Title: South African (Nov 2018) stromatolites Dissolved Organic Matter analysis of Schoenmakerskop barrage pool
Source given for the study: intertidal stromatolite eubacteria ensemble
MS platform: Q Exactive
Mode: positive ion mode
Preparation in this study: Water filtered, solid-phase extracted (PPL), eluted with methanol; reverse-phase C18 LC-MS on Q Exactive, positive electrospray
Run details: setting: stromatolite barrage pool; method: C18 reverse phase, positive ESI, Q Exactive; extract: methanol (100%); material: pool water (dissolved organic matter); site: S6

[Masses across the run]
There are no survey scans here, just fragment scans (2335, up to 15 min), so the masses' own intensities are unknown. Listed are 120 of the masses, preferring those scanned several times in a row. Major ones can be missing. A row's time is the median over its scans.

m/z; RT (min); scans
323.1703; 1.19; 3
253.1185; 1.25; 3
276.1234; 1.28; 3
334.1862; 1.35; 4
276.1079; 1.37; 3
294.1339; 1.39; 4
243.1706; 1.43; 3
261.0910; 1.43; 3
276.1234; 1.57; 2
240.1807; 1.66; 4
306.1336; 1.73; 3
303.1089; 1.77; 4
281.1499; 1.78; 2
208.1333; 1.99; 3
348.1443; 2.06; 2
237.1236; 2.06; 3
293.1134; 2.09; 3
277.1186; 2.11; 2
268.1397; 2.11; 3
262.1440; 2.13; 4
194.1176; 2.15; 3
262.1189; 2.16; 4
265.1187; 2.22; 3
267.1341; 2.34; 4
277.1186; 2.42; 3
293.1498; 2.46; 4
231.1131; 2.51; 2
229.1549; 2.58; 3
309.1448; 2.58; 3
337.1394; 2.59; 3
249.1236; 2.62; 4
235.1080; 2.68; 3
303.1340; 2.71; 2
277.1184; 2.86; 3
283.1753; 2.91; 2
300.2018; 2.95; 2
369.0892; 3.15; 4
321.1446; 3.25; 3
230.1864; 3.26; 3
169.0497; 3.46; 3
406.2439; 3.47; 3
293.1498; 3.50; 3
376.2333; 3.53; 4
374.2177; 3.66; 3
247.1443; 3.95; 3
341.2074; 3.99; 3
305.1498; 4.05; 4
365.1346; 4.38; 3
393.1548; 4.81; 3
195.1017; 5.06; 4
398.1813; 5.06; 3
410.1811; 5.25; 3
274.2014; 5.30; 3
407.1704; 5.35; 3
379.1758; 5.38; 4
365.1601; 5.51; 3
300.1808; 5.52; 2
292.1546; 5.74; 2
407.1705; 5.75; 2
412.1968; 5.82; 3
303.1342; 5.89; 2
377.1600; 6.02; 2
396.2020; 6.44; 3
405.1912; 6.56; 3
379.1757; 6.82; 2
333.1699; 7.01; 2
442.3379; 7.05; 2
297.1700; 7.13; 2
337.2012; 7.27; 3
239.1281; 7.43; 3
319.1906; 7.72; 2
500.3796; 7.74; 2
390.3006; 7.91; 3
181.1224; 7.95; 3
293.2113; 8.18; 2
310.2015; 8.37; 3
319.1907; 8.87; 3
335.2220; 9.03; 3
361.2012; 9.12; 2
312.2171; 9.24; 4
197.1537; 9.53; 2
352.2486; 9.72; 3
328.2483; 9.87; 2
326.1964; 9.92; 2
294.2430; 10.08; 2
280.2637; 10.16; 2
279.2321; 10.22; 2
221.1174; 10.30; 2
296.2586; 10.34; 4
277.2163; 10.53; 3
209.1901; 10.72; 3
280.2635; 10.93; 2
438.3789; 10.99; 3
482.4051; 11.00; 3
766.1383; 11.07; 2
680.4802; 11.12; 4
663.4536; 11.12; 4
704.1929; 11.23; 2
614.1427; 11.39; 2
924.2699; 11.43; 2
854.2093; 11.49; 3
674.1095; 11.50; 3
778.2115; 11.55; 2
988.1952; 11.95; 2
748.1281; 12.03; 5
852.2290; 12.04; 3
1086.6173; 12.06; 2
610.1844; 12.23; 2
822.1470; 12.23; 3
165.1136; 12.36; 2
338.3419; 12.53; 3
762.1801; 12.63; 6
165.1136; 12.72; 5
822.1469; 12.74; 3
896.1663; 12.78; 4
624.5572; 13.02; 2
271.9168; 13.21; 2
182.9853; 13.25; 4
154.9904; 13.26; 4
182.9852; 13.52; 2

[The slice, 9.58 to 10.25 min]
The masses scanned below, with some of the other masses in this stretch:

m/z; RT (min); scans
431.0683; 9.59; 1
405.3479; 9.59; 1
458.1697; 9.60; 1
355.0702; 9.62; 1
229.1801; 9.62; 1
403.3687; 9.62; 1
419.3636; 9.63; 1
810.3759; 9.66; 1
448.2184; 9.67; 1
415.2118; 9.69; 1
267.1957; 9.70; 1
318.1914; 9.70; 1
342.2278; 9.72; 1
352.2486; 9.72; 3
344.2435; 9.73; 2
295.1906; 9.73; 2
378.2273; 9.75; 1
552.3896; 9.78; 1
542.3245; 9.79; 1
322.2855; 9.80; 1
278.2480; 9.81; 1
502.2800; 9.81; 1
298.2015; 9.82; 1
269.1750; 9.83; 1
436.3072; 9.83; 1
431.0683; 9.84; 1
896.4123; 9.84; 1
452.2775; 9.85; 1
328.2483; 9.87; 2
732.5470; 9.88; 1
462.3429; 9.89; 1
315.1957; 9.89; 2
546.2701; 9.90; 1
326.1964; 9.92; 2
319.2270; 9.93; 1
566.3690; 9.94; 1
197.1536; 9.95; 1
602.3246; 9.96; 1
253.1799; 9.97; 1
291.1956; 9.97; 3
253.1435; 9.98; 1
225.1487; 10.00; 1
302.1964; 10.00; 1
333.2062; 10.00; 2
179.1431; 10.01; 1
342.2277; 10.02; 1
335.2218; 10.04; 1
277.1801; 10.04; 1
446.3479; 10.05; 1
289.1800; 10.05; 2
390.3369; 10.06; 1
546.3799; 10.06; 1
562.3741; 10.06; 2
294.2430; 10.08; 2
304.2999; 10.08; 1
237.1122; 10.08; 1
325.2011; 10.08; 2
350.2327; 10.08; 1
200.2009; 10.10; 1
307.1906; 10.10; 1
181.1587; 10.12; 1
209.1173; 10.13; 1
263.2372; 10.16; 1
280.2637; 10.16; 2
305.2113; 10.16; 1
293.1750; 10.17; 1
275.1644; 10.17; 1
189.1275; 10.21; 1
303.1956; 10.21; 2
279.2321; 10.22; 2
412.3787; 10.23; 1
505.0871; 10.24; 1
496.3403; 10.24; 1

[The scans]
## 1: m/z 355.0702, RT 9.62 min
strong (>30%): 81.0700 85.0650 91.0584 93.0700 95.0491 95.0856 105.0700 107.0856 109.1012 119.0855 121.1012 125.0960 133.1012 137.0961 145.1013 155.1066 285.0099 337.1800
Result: Fragments with one fitting formula: 155.1066 C9H15O2+, 145.1013 C11H13+, 137.0961 C9H13O+, 125.0960 C8H13O+, 119.0855 C9H11+, 109.1012 C8H13+, 107.0856 C8H11+, 105.0700 C8H9+, 95.0856 C7H11+, 95.0491 C6H7O+, 93.0700 C7H9+, 85.0650 C5H9O+, 81.0700 C6H9+.

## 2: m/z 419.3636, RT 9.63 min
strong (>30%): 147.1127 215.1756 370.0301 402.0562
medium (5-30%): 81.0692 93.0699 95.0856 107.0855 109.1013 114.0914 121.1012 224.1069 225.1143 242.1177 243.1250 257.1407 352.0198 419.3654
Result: Tentative composition C26H47N2O2+. A better scan would help confirm this.

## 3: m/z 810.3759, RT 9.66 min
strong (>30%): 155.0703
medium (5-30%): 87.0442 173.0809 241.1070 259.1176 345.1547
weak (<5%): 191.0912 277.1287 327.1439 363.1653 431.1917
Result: Likely CC(O)CC(=O)OC(C)CC(=O)OC(C)CC(=O)OC(C)CC(=O)OC(C)CC(=O)OC(C)CC(=O)OC(C)CC(=O)OC(C)CC(=O)OC(C)CC(=O)O (C36H56O19, [M+NH4]+). Confidence 0.75.
Candidates for C36H56O19 [M+NH4]+, with the chance of each:
- 75% CC(O)CC(=O)OC(C)CC(=O)OC(C)CC(=O)OC(C)CC(=O)OC(C)CC(=O)OC(C)CC(=O)OC(C)CC(=O)OC(C)CC(=O)OC(C)CC(=O)O
- 25% none of these
Peak assignments:
- 87.0442 C4H7O2+
- 155.0703 C8H11O3+
- 173.0809 C8H13O4+
- 241.1070 C12H17O5+
- 259.1176 C12H19O6+
- 345.1547 C16H25O8+

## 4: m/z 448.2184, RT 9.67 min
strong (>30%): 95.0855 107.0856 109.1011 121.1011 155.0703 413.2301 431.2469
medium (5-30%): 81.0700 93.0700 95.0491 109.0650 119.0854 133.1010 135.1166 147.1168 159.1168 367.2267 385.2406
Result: Tentatively CC1CC(=O)OC(C)CC(=O)OC(C)CC(=O)OC(C)CC(=O)OC(C)CC(=O)O1 or a related isomer (C20H30O10, [M+NH4]+). A better scan would help confirm this. Confidence 0.50.
Candidates for C20H30O10 [M+NH4]+, with the chance of each:
- 37% CC1CC(=O)OC(C)CC(=O)OC(C)CC(=O)OC(C)CC(=O)OC(C)CC(=O)O1
- 63% none of these
Peak assignments:
- 81.0700 C6H9+
- 93.0700 C7H9+
- 95.0491 C6H7O+
- 95.0855 C7H11+
- 107.0856 C8H11+
- 109.0650 C7H9O+
- 109.1011 C8H13+
- 119.0854 C9H11+
- 135.1166 C10H15+
- 147.1168 C11H15+
- 155.0703 C8H11O3+
- 159.1168 C12H15+

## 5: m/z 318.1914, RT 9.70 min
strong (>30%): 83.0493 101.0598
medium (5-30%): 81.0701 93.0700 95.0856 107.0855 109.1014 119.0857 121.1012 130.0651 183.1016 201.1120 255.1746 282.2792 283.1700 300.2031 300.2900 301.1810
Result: C15H28NO6+; most likely C15H24O6 as [M+NH4]+. No structure assigned. Confidence 0.70.
Peak assignments:
- 81.0701 C6H9+
- 83.0493 C5H7O+
- 93.0700 C7H9+
- 95.0856 C7H11+
- 101.0598 C5H9O2+
- 107.0855 C8H11+
- 109.1014 C8H13+
- 119.0857 C9H11+
- 183.1016 C10H15O3+
- 201.1120 C10H17O4+

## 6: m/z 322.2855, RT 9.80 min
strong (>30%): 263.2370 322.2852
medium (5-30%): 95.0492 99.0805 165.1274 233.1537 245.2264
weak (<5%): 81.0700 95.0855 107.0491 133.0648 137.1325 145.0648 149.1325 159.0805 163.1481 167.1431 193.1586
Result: The ion is C19H36N3O+. A better scan would help confirm this. Confidence 0.93.
Peak assignments:
- 95.0492 C6H7O+
- 99.0805 C6H11O+
- 107.0491 C7H7O+
- 137.1325 C10H17+
- 145.0648 C10H9O+
- 165.1274 C11H17O+
- 245.2264 C18H29+ (loss of CH7N3O)
- 263.2370 C18H31O+ (loss of CH5N3)
- 322.2852 C19H36N3O+ (precursor)

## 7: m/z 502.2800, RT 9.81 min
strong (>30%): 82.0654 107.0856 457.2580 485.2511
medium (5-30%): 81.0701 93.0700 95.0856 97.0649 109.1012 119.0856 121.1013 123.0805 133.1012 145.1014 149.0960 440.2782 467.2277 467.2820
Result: Tentative composition C28H40NO7+. A better scan would help confirm this. Confidence 0.79.
Peak assignments:
- 81.0701 C6H9+
- 82.0654 C5H8N+
- 93.0700 C7H9+
- 95.0856 C7H11+
- 97.0649 C6H9O+
- 107.0856 C8H11+
- 109.1012 C8H13+
- 119.0856 C9H11+
- 145.1014 C11H13+
- 149.0960 C10H13O+
- 440.2782 C27H38NO4+ (loss of CH2O3)
- 457.2580 C27H37O6+ (loss of CH3NO)

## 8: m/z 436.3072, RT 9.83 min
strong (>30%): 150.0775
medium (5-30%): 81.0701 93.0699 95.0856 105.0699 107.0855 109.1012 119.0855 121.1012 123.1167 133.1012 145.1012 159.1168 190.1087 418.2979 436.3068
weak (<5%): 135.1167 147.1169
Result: C26H38N5O+; most likely C26H38N5O as [M]+. No structure assigned. Confidence 0.79.
Peak assignments:
- 81.0701 C6H9+
- 93.0699 C7H9+
- 95.0856 C7H11+
- 105.0699 C8H9+
- 107.0855 C8H11+
- 109.1012 C8H13+
- 119.0855 C9H11+
- 123.1167 C9H15+
- 135.1167 C10H15+
- 145.1012 C11H13+
- 147.1169 C11H15+
- 150.0775 C6H8N5+
- 159.1168 C12H15+
- 190.1087 C9H12N5+
- 418.2979 C26H36N5+ (loss of H2O)
- 436.3068 C26H38N5O+ (precursor)

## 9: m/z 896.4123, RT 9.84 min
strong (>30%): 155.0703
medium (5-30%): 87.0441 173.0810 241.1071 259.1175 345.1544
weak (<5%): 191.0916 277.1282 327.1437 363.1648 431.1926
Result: Likely CC(O)CC(=O)OC(C)CC(=O)OC(C)CC(=O)OC(C)CC(=O)OC(C)CC(=O)OC(C)CC(=O)OC(C)CC(=O)OC(C)CC(=O)OC(C)CC(=O)OC(C)CC(=O)O (C40H62O21, [M+NH4]+). Confidence 0.71.
Candidates for C40H62O21 [M+NH4]+, with the chance of each:
- 71% CC(O)CC(=O)OC(C)CC(=O)OC(C)CC(=O)OC(C)CC(=O)OC(C)CC(=O)OC(C)CC(=O)OC(C)CC(=O)OC(C)CC(=O)OC(C)CC(=O)OC(C)CC(=O)O
- 29% none of these
Peak assignments:
- 87.0441 C4H7O2+
- 155.0703 C8H11O3+
- 173.0810 C8H13O4+
- 241.1071 C12H17O5+
- 259.1175 C12H19O6+
- 327.1437 C16H23O7+
- 345.1544 C16H25O8+
- 431.1926 C20H31O10+

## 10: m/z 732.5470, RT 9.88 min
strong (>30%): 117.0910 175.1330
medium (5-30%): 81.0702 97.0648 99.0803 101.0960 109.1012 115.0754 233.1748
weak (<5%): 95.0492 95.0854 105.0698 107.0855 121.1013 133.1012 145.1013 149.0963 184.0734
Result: Tentatively PPG (12), CC(O)COC(C)COC(C)COC(C)COC(C)COC(C)COC(C)COC(C)COC(C)COC(C)COC(C)COC(C)CO (C36H74O13, [M+NH4]+). Confidence 0.67.
Candidates for C36H74O13 [M+NH4]+, with the chance of each:
- 67% PPG (12), CC(O)COC(C)COC(C)COC(C)COC(C)COC(C)COC(C)COC(C)COC(C)COC(C)COC(C)COC(C)CO
- 5% OCCCOCCCOCCCOCCCOCCCOCCCOCCCOCCCOCCCOCCCOCCCOCCCO
- 28% none of these
Peak assignments:
- 81.0702 C6H9+
- 95.0854 C7H11+
- 97.0648 C6H9O+
- 99.0803 C6H11O+
- 101.0960 C6H13O+
- 105.0698 C8H9+
- 109.1012 C8H13+
- 115.0754 C6H11O2+
- 117.0910 C6H13O2+
- 175.1330 C9H19O3+
- 233.1748 C12H25O4+

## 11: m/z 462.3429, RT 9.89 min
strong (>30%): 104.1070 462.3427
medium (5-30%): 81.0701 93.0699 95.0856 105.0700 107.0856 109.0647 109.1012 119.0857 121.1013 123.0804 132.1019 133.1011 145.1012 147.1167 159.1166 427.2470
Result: Tentatively LDGCC 14:0, CCCCCCCCCCCCCC(=O)OCC(O)COC(OCC[N+](C)(C)C)C(=O)[O-] or a related isomer (C24H47NO7, [M+H]+). Confidence 0.63.
Candidates for C24H47NO7 [M+H]+, with the chance of each:
- 42% LDGCC 14:0, CCCCCCCCCCCCCC(=O)OCC(O)COC(OCC[N+](C)(C)C)C(=O)[O-]
- 58% none of these
Peak assignments:
- 81.0701 C6H9+
- 93.0699 C7H9+
- 95.0856 C7H11+
- 104.1070 C5H14NO+
- 105.0700 C8H9+
- 107.0856 C8H11+
- 109.0647 C7H9O+
- 109.1012 C8H13+
- 119.0857 C9H11+
- 132.1019 C6H14NO2+
- 145.1012 C11H13+
- 147.1167 C11H15+
- 159.1166 C12H15+
- 462.3427 C24H48NO7+ (precursor)

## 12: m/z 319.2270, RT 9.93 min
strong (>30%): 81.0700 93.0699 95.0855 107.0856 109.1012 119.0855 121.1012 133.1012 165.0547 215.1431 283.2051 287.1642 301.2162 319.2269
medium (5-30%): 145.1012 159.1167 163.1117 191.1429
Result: The ion is C20H31O3+. Confidence 1.00.
Peak assignments:
- 81.0700 C6H9+
- 93.0699 C7H9+
- 95.0855 C7H11+
- 107.0856 C8H11+
- 109.1012 C8H13+
- 119.0855 C9H11+
- 145.1012 C11H13+
- 159.1167 C12H15+
- 163.1117 C11H15O+
- 165.0547 C9H9O3+
- 191.1429 C13H19O+
- 215.1431 C15H19O+
- 283.2051 C20H27O+ (loss of 2 H2O)
- 301.2162 C20H29O2+ (loss of H2O)
- 319.2269 C20H31O3+ (precursor)

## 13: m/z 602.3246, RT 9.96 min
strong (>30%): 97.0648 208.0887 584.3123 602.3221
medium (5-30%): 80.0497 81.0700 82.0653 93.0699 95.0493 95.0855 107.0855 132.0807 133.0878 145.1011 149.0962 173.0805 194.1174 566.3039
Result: Candidate ion formulas, none certain: C33H49NO7P+ 0.74. If right, neutral C33H48NO7P, [M+H]+. Under C33H49NO7P+: assigned product ions: 584.3123 C33H47NO6P+, 566.3039 C33H45NO5P+, 194.1174 C11H16NO2+, 173.0805 C8H13O4+, 149.0962 C10H13O+, 145.1011 C11H13+, 132.0807 C9H10N+, 107.0855 C8H11+, 97.0648 C6H9O+, 95.0855 C7H11+, 95.0493 C6H7O+, 93.0699 C7H9+, 82.0653 C5H8N+, 81.0700 C6H9+, 80.0497 C5H6N+. Mass differences fit H2O to 584.3123, 2 H2O to 566.3039.

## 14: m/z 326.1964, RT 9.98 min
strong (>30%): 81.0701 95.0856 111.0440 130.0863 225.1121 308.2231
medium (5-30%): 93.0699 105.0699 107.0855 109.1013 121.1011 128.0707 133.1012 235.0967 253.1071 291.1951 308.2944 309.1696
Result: Tentative composition C17H28NO5+. Confidence 0.89.
Peak assignments:
- 81.0701 C6H9+
- 93.0699 C7H9+
- 95.0856 C7H11+
- 105.0699 C8H9+
- 107.0855 C8H11+
- 109.1013 C8H13+
- 111.0440 C6H7O2+
- 128.0707 C6H10NO2+
- 130.0863 C6H12NO2+
- 225.1121 C12H17O4+
- 253.1071 C13H17O5+ (loss of C4H11N)
- 309.1696 C17H25O5+ (loss of NH3)

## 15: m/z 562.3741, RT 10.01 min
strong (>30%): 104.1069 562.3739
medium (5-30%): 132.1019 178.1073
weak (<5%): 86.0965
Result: Tentatively LDGCC 22:6, CCC=CCC=CCC=CCC=CCC=CCC=CCCC(=O)OCC(O)COC(OCC[N+](C)(C)C)C(=O)[O-] or a related isomer (C32H51NO7, [M+H]+). Confidence 0.66.
Peak assignments:
- 86.0965 C5H12N+
- 104.1069 C5H14NO+
- 132.1019 C6H14NO2+
- 178.1073 C7H16NO4+
- 562.3739 C32H52NO7+ (precursor)

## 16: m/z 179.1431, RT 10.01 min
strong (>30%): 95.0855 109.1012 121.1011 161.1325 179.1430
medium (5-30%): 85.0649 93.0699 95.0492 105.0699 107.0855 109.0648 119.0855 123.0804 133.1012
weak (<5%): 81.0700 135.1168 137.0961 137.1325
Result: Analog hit: 10-Hydroxydecanoic acid | O=C(O)CCCCCCCCCO | [M+H-2H2O]+ | delta +26.0157 | +C2H2. (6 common, 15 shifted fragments) That gives C12H19O+. Reads as C2H2 more (two carbons and a double bond). The formula is firmer than the structure.
Peak assignments:
- 81.0700 C6H9+ (loss of C6H10O)
- 85.0649 C5H9O+ (loss of C7H10)
- 93.0699 C7H9+ (loss of C5H10O)
- 95.0492 C6H7O+ (loss of C6H12)
- 95.0855 C7H11+ (loss of C5H8O)
- 105.0699 C8H9+ (loss of C4H10O)
- 107.0855 C8H11+ (loss of C4H8O)
- 109.0648 C7H9O+ (loss of C5H10)
- 109.1012 C8H13+ (loss of C4H6O)
- 119.0855 C9H11+ (loss of C3H8O)
- 135.1168 C10H15+ (loss of C2H4O)
- 137.0961 C9H13O+ (loss of C3H6)
- 137.1325 C10H17+ (loss of C2H2O)
- 161.1325 C12H17+ (loss of H2O)
- 179.1430 C12H19O+ (precursor)

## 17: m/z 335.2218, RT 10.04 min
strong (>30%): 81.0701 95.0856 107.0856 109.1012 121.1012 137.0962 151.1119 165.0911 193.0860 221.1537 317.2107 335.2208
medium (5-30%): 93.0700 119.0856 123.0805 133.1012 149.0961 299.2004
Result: Level 3: related to the [M+H]+ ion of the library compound, CC1=C(CCC(C)CC(=O)O)C2(C)CCCC(C)(C)C2C(=O)C1, with +O -H2 (+13.9793 Da). (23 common, 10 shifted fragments) Formula C20H30O4, [M+H]+. The link is tentative.
Peak assignments:
- 81.0701 C6H9+
- 93.0700 C7H9+
- 95.0856 C7H11+
- 107.0856 C8H11+
- 109.1012 C8H13+
- 119.0856 C9H11+
- 137.0962 C9H13O+
- 149.0961 C10H13O+
- 151.1119 C10H15O+
- 165.0911 C10H13O2+
- 193.0860 C11H13O3+
- 221.1537 C14H21O2+
- 299.2004 C20H27O2+ (loss of 2 H2O)
- 317.2107 C20H29O3+ (loss of H2O)
- 335.2208 C20H31O4+ (precursor)

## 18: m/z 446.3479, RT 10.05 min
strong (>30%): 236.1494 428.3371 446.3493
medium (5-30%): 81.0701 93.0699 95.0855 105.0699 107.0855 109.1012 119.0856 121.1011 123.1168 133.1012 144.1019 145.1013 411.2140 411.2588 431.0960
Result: LDGTS 14:0, C24H47NO6, [M+H]+; lyso-DGTS or lyso-DGTA betaine lipid by its class-specific fragments.
Peak assignments:
- 81.0701 C6H9+
- 93.0699 C7H9+
- 95.0855 C7H11+
- 105.0699 C8H9+
- 107.0855 C8H11+
- 109.1012 C8H13+
- 119.0856 C9H11+
- 123.1168 C9H15+
- 144.1019 C7H14NO2+
- 145.1013 C11H13+
- 236.1494 C10H22NO5+
- 428.3371 C24H46NO5+ (loss of H2O)
- 446.3493 C24H48NO6+ (precursor)

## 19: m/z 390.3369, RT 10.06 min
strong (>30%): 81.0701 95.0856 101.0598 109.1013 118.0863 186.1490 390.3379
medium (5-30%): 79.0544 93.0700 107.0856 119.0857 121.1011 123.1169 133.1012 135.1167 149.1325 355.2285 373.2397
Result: C25H44NO2+; most likely C25H43NO2 as [M+H]+. No structure assigned. Confidence 0.88.
Peak assignments:
- 79.0544 C6H7+
- 81.0701 C6H9+
- 93.0700 C7H9+
- 95.0856 C7H11+
- 101.0598 C5H9O2+
- 107.0856 C8H11+
- 109.1013 C8H13+
- 118.0863 C5H12NO2+
- 119.0857 C9H11+
- 123.1169 C9H15+
- 135.1167 C10H15+
- 149.1325 C11H17+
- 186.1490 C10H20NO2+
- 390.3379 C25H44NO2+ (precursor)

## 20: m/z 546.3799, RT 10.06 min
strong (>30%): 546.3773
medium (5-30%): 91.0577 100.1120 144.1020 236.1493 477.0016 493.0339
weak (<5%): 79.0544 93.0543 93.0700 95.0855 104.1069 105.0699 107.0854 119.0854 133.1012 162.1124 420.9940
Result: lyso-DGTS or lyso-DGTA betaine lipid; LDGTS 22:6; C32H51NO6; [M+H]+.
Peak assignments:
- 79.0544 C6H7+
- 93.0543 C3H9O3+
- 93.0700 C7H9+
- 95.0855 C7H11+
- 100.1120 C6H14N+
- 105.0699 C8H9+
- 107.0854 C8H11+
- 119.0854 C9H11+
- 144.1020 C7H14NO2+
- 162.1124 C7H16NO3+
- 236.1493 C10H22NO5+
- 546.3773 C32H52NO6+ (precursor)

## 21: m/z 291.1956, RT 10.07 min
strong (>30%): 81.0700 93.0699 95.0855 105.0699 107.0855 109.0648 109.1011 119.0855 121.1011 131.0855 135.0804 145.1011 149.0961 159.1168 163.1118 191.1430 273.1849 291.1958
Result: The ion is C18H27O3+. Confidence 1.00.
Peak assignments:
- 81.0700 C6H9+
- 93.0699 C7H9+
- 95.0855 C7H11+
- 105.0699 C8H9+
- 107.0855 C8H11+
- 109.0648 C7H9O+
- 109.1011 C8H13+
- 119.0855 C9H11+
- 131.0855 C10H11+
- 135.0804 C9H11O+
- 145.1011 C11H13+
- 149.0961 C10H13O+
- 159.1168 C12H15+
- 163.1118 C11H15O+
- 191.1430 C13H19O+
- 273.1849 C18H25O2+ (loss of H2O)
- 291.1958 C18H27O3+ (precursor)

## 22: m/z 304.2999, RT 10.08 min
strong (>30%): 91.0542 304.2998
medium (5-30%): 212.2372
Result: Benzododecinium, CCCCCCCCCCCC[N+](C)(C)Cc1ccccc1 or a close isomer (C21H38N, [M]+). Confidence 0.97.
Peak assignments:
- 91.0542 C7H7+
- 212.2372 C14H30N+ (loss of C7H8)
- 304.2998 C21H38N+ (precursor)

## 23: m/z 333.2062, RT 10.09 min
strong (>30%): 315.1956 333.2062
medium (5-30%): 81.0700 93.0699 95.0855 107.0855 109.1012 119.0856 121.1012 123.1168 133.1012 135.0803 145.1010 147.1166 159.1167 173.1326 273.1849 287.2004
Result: The ion is C20H29O4+. Confidence 1.00.
Peak assignments:
- 81.0700 C6H9+
- 93.0699 C7H9+
- 95.0855 C7H11+
- 107.0855 C8H11+
- 109.1012 C8H13+
- 119.0856 C9H11+
- 123.1168 C9H15+
- 135.0803 C9H11O+
- 145.1010 C11H13+
- 147.1166 C11H15+
- 159.1167 C12H15+
- 173.1326 C13H17+
- 273.1849 C18H25O2+ (loss of C2H4O2)
- 287.2004 C19H27O2+ (loss of CH2O2)
- 315.1956 C20H27O3+ (loss of H2O)
- 333.2062 C20H29O4+ (precursor)

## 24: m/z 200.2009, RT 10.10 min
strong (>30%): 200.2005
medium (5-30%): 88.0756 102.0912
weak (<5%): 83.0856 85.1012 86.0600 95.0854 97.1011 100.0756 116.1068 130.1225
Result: Likely Dodecanamide, CCCCCCCCCCCC(N)=O or a close isomer (C12H25NO, [M+H]+). Confidence 0.82. Class: Fatty Acyls.
Peak assignments:
- 83.0856 C6H11+
- 88.0756 C4H10NO+
- 100.0756 C5H10NO+
- 102.0912 C5H12NO+ (loss of C7H14)
- 116.1068 C6H14NO+ (loss of C6H12)
- 130.1225 C7H16NO+ (loss of C5H10)
- 200.2005 C12H26NO+ (precursor)

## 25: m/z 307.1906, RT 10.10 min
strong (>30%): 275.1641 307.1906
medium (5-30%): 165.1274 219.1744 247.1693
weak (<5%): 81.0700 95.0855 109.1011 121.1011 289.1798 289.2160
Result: The ion is C18H27O4+. Confidence 0.99.
Peak assignments:
- 165.1274 C11H17O+
- 219.1744 C15H23O+ (loss of C3H4O3)
- 247.1693 C16H23O2+ (loss of C2H4O2)
- 275.1641 C17H23O3+ (loss of CH4O)
- 307.1906 C18H27O4+ (precursor)

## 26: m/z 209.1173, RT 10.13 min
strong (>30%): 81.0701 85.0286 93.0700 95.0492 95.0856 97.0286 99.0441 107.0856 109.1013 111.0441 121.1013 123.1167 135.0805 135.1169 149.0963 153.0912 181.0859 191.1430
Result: The ion is C12H17O3+. Confidence 1.00.
Peak assignments:
- 81.0701 C6H9+
- 85.0286 C4H5O2+
- 93.0700 C7H9+
- 95.0492 C6H7O+
- 95.0856 C7H11+
- 97.0286 C5H5O2+
- 99.0441 C5H7O2+
- 107.0856 C8H11+
- 109.1013 C8H13+
- 111.0441 C6H7O2+ (loss of C6H10O)
- 123.1167 C9H15+ (loss of C3H2O3)
- 135.0805 C9H11O+ (loss of C3H6O2)
- 135.1169 C10H15+ (loss of C2H2O3)
- 149.0963 C10H13O+ (loss of C2H4O2)
- 153.0912 C9H13O2+ (loss of C3H4O)
- 181.0859 C10H13O3+ (loss of C2H4)

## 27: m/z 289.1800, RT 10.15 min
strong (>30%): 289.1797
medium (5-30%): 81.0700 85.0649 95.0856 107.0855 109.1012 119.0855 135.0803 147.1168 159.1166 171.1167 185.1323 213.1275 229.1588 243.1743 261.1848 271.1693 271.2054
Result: The ion is C18H25O3+. Confidence 0.99.
Peak assignments:
- 81.0700 C6H9+
- 85.0649 C5H9O+
- 95.0856 C7H11+
- 107.0855 C8H11+
- 109.1012 C8H13+
- 119.0855 C9H11+
- 135.0803 C9H11O+
- 147.1168 C11H15+
- 159.1166 C12H15+
- 171.1167 C13H15+
- 185.1323 C14H17+
- 213.1275 C15H17O+ (loss of C3H8O2)
- 229.1588 C16H21O+ (loss of C2H4O2)
- 243.1743 C17H23O+ (loss of CH2O2)
- 261.1848 C17H25O2+ (loss of CO)
- 271.1693 C18H23O2+ (loss of H2O)
- 289.1797 C18H25O3+ (precursor)

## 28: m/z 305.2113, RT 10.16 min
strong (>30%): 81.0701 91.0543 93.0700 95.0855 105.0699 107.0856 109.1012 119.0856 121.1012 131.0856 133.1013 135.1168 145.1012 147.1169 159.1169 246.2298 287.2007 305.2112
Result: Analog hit: FA 18:4;O | [M+H-H2O]+ | delta +30.0106 | +CH2O. (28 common, 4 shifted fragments) Ion formula C19H29O3+. Treat the relationship as a lead only.
Peak assignments:
- 81.0701 C6H9+
- 91.0543 C7H7+
- 93.0700 C7H9+
- 95.0855 C7H11+
- 105.0699 C8H9+
- 107.0856 C8H11+
- 109.1012 C8H13+
- 119.0856 C9H11+
- 131.0856 C10H11+
- 135.1168 C10H15+
- 145.1012 C11H13+
- 147.1169 C11H15+
- 159.1169 C12H15+
- 287.2007 C19H27O2+ (loss of H2O)
- 305.2112 C19H29O3+ (precursor)

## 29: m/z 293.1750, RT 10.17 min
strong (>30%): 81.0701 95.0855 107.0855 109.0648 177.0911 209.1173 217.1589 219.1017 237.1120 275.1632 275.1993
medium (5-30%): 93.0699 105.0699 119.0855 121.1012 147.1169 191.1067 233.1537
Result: The ion is C17H25O4+. Confidence 0.99.
Peak assignments:
- 81.0701 C6H9+
- 93.0699 C7H9+
- 95.0855 C7H11+
- 105.0699 C8H9+
- 107.0855 C8H11+
- 109.0648 C7H9O+
- 119.0855 C9H11+
- 147.1169 C11H15+
- 177.0911 C11H13O2+
- 191.1067 C12H15O2+
- 209.1173 C12H17O3+ (loss of C5H8O)
- 217.1589 C15H21O+ (loss of C2H4O3)
- 219.1017 C13H15O3+ (loss of C4H10O)
- 233.1537 C15H21O2+ (loss of C2H4O2)
- 237.1120 C13H17O4+ (loss of C4H8)
- 275.1632 C17H23O3+ (loss of H2O)

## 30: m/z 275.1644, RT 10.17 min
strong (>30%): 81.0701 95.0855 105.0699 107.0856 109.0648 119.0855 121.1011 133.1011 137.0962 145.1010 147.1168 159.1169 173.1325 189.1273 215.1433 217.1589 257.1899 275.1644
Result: The ion is C17H23O3+. Confidence 1.00.
Peak assignments:
- 81.0701 C6H9+
- 95.0855 C7H11+
- 105.0699 C8H9+
- 107.0856 C8H11+
- 109.0648 C7H9O+
- 119.0855 C9H11+
- 137.0962 C9H13O+
- 145.1010 C11H13+
- 147.1168 C11H15+
- 159.1169 C12H15+
- 173.1325 C13H17+
- 189.1273 C13H17O+ (loss of C4H6O2)
- 215.1433 C15H19O+ (loss of C2H4O2)
- 217.1589 C15H21O+ (loss of C2H2O2)
- 275.1644 C17H23O3+ (precursor)

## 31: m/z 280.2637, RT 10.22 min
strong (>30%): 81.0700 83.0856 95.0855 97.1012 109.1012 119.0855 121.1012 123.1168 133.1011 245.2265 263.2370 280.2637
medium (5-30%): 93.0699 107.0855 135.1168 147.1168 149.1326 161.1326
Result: The ion is C18H34NO+. Confidence 0.99.
Peak assignments:
- 81.0700 C6H9+
- 83.0856 C6H11+
- 93.0699 C7H9+
- 95.0855 C7H11+
- 97.1012 C7H13+
- 107.0855 C8H11+
- 109.1012 C8H13+
- 119.0855 C9H11+
- 123.1168 C9H15+
- 135.1168 C10H15+
- 147.1168 C11H15+
- 149.1326 C11H17+
- 245.2265 C18H29+ (loss of H2O + NH3)
- 263.2370 C18H31O+ (loss of NH3)
- 280.2637 C18H34NO+ (precursor)

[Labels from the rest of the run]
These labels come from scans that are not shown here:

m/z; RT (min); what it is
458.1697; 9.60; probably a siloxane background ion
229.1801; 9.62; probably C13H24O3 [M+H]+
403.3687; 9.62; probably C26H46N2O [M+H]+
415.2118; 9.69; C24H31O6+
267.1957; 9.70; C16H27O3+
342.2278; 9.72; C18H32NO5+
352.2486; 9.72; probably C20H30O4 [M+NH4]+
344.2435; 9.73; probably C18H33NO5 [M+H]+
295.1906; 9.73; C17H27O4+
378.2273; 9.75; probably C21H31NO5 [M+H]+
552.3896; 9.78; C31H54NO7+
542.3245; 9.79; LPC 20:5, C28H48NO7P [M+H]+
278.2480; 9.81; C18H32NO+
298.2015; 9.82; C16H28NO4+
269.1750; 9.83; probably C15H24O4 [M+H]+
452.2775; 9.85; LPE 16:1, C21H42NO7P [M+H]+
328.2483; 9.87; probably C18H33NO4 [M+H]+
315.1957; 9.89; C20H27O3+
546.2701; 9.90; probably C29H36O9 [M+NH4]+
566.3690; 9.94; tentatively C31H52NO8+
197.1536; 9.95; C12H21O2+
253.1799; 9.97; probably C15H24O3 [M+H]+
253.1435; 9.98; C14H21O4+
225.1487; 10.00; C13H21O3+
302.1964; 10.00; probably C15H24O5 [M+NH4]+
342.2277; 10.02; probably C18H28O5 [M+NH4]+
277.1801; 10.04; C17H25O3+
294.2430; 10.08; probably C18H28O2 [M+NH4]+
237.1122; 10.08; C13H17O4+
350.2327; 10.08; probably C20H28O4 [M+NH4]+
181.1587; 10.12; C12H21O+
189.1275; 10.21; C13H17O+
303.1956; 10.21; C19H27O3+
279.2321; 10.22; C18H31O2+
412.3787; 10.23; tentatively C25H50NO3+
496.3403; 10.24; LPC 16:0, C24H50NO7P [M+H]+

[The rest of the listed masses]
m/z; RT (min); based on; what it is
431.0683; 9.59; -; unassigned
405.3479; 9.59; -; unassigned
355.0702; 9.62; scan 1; unassigned
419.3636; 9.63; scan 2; tentatively C26H47N2O2+
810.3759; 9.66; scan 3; likely CC(O)CC(=O)OC(C)CC(=O)OC(C)CC(=O)OC(C)CC(=O)OC(C)CC(=O)OC(C)CC(=O)OC(C)CC(=O)OC(C)CC(=O)OC(C)CC(=O)O, C36H56O19 [M+NH4]+, usually a lab contaminant
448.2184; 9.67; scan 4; tentatively CC1CC(=O)OC(C)CC(=O)OC(C)CC(=O)OC(C)CC(=O)OC(C)CC(=O)O1 or an isomer, C20H30O10 [M+NH4]+, usually a lab contaminant
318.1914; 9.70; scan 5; probably C15H24O6 [M+NH4]+
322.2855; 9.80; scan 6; probably C19H36N3O+
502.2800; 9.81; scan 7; tentatively C28H40NO7+
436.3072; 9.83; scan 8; probably C26H38N5O [M]+
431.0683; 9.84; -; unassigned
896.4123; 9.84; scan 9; likely CC(O)CC(=O)OC(C)CC(=O)OC(C)CC(=O)OC(C)CC(=O)OC(C)CC(=O)OC(C)CC(=O)OC(C)CC(=O)OC(C)CC(=O)OC(C)CC(=O)OC(C)CC(=O)O, C40H62O21 [M+NH4]+
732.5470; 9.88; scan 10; tentatively PPG (12), C36H74O13 [M+NH4]+, usually a lab contaminant
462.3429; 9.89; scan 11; tentatively LDGCC 14:0 or an isomer, C24H47NO7 [M+H]+
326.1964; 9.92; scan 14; tentatively C17H28NO5+
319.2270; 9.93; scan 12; C20H31O3+
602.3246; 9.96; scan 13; unassigned
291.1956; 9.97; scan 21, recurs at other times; C18H27O3+ (perhaps background, or a peak's tail)
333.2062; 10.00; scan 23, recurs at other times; C20H29O4+ (perhaps background, or a peak's tail)
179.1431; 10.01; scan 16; C12H19O+
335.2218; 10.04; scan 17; probably C20H30O4 [M+H]+
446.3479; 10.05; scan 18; LDGTS 14:0, C24H47NO6 [M+H]+
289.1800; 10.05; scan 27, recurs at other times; C18H25O3+ (perhaps background, or a peak's tail)
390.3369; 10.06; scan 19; probably C25H43NO2 [M+H]+
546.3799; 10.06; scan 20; LDGTS 22:6, C32H51NO6 [M+H]+
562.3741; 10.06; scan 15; tentatively LDGCC 22:6 or an isomer, C32H51NO7 [M+H]+
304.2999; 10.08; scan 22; Benzododecinium or an isomer, C21H38N [M]+, usually a lab contaminant
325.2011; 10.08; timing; probably [M+H]+ of the molecule that gives 342.2277 (C18H28O5)
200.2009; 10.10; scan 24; likely Dodecanamide or an isomer, C12H25NO [M+H]+, usually a lab contaminant
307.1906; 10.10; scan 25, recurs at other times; C18H27O4+ (perhaps background, or a peak's tail)
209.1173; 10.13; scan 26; C12H17O3+
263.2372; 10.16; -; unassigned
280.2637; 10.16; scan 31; C18H34NO+
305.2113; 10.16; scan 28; C19H29O3+
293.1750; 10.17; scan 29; C17H25O4+
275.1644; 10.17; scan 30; C17H23O3+
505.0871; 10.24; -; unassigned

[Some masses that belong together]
- At 10.02 min, 2 masses probably come from one molecule, C18H28O5: 342.2277 [M+NH4]+ and 325.2011 [M+H]+.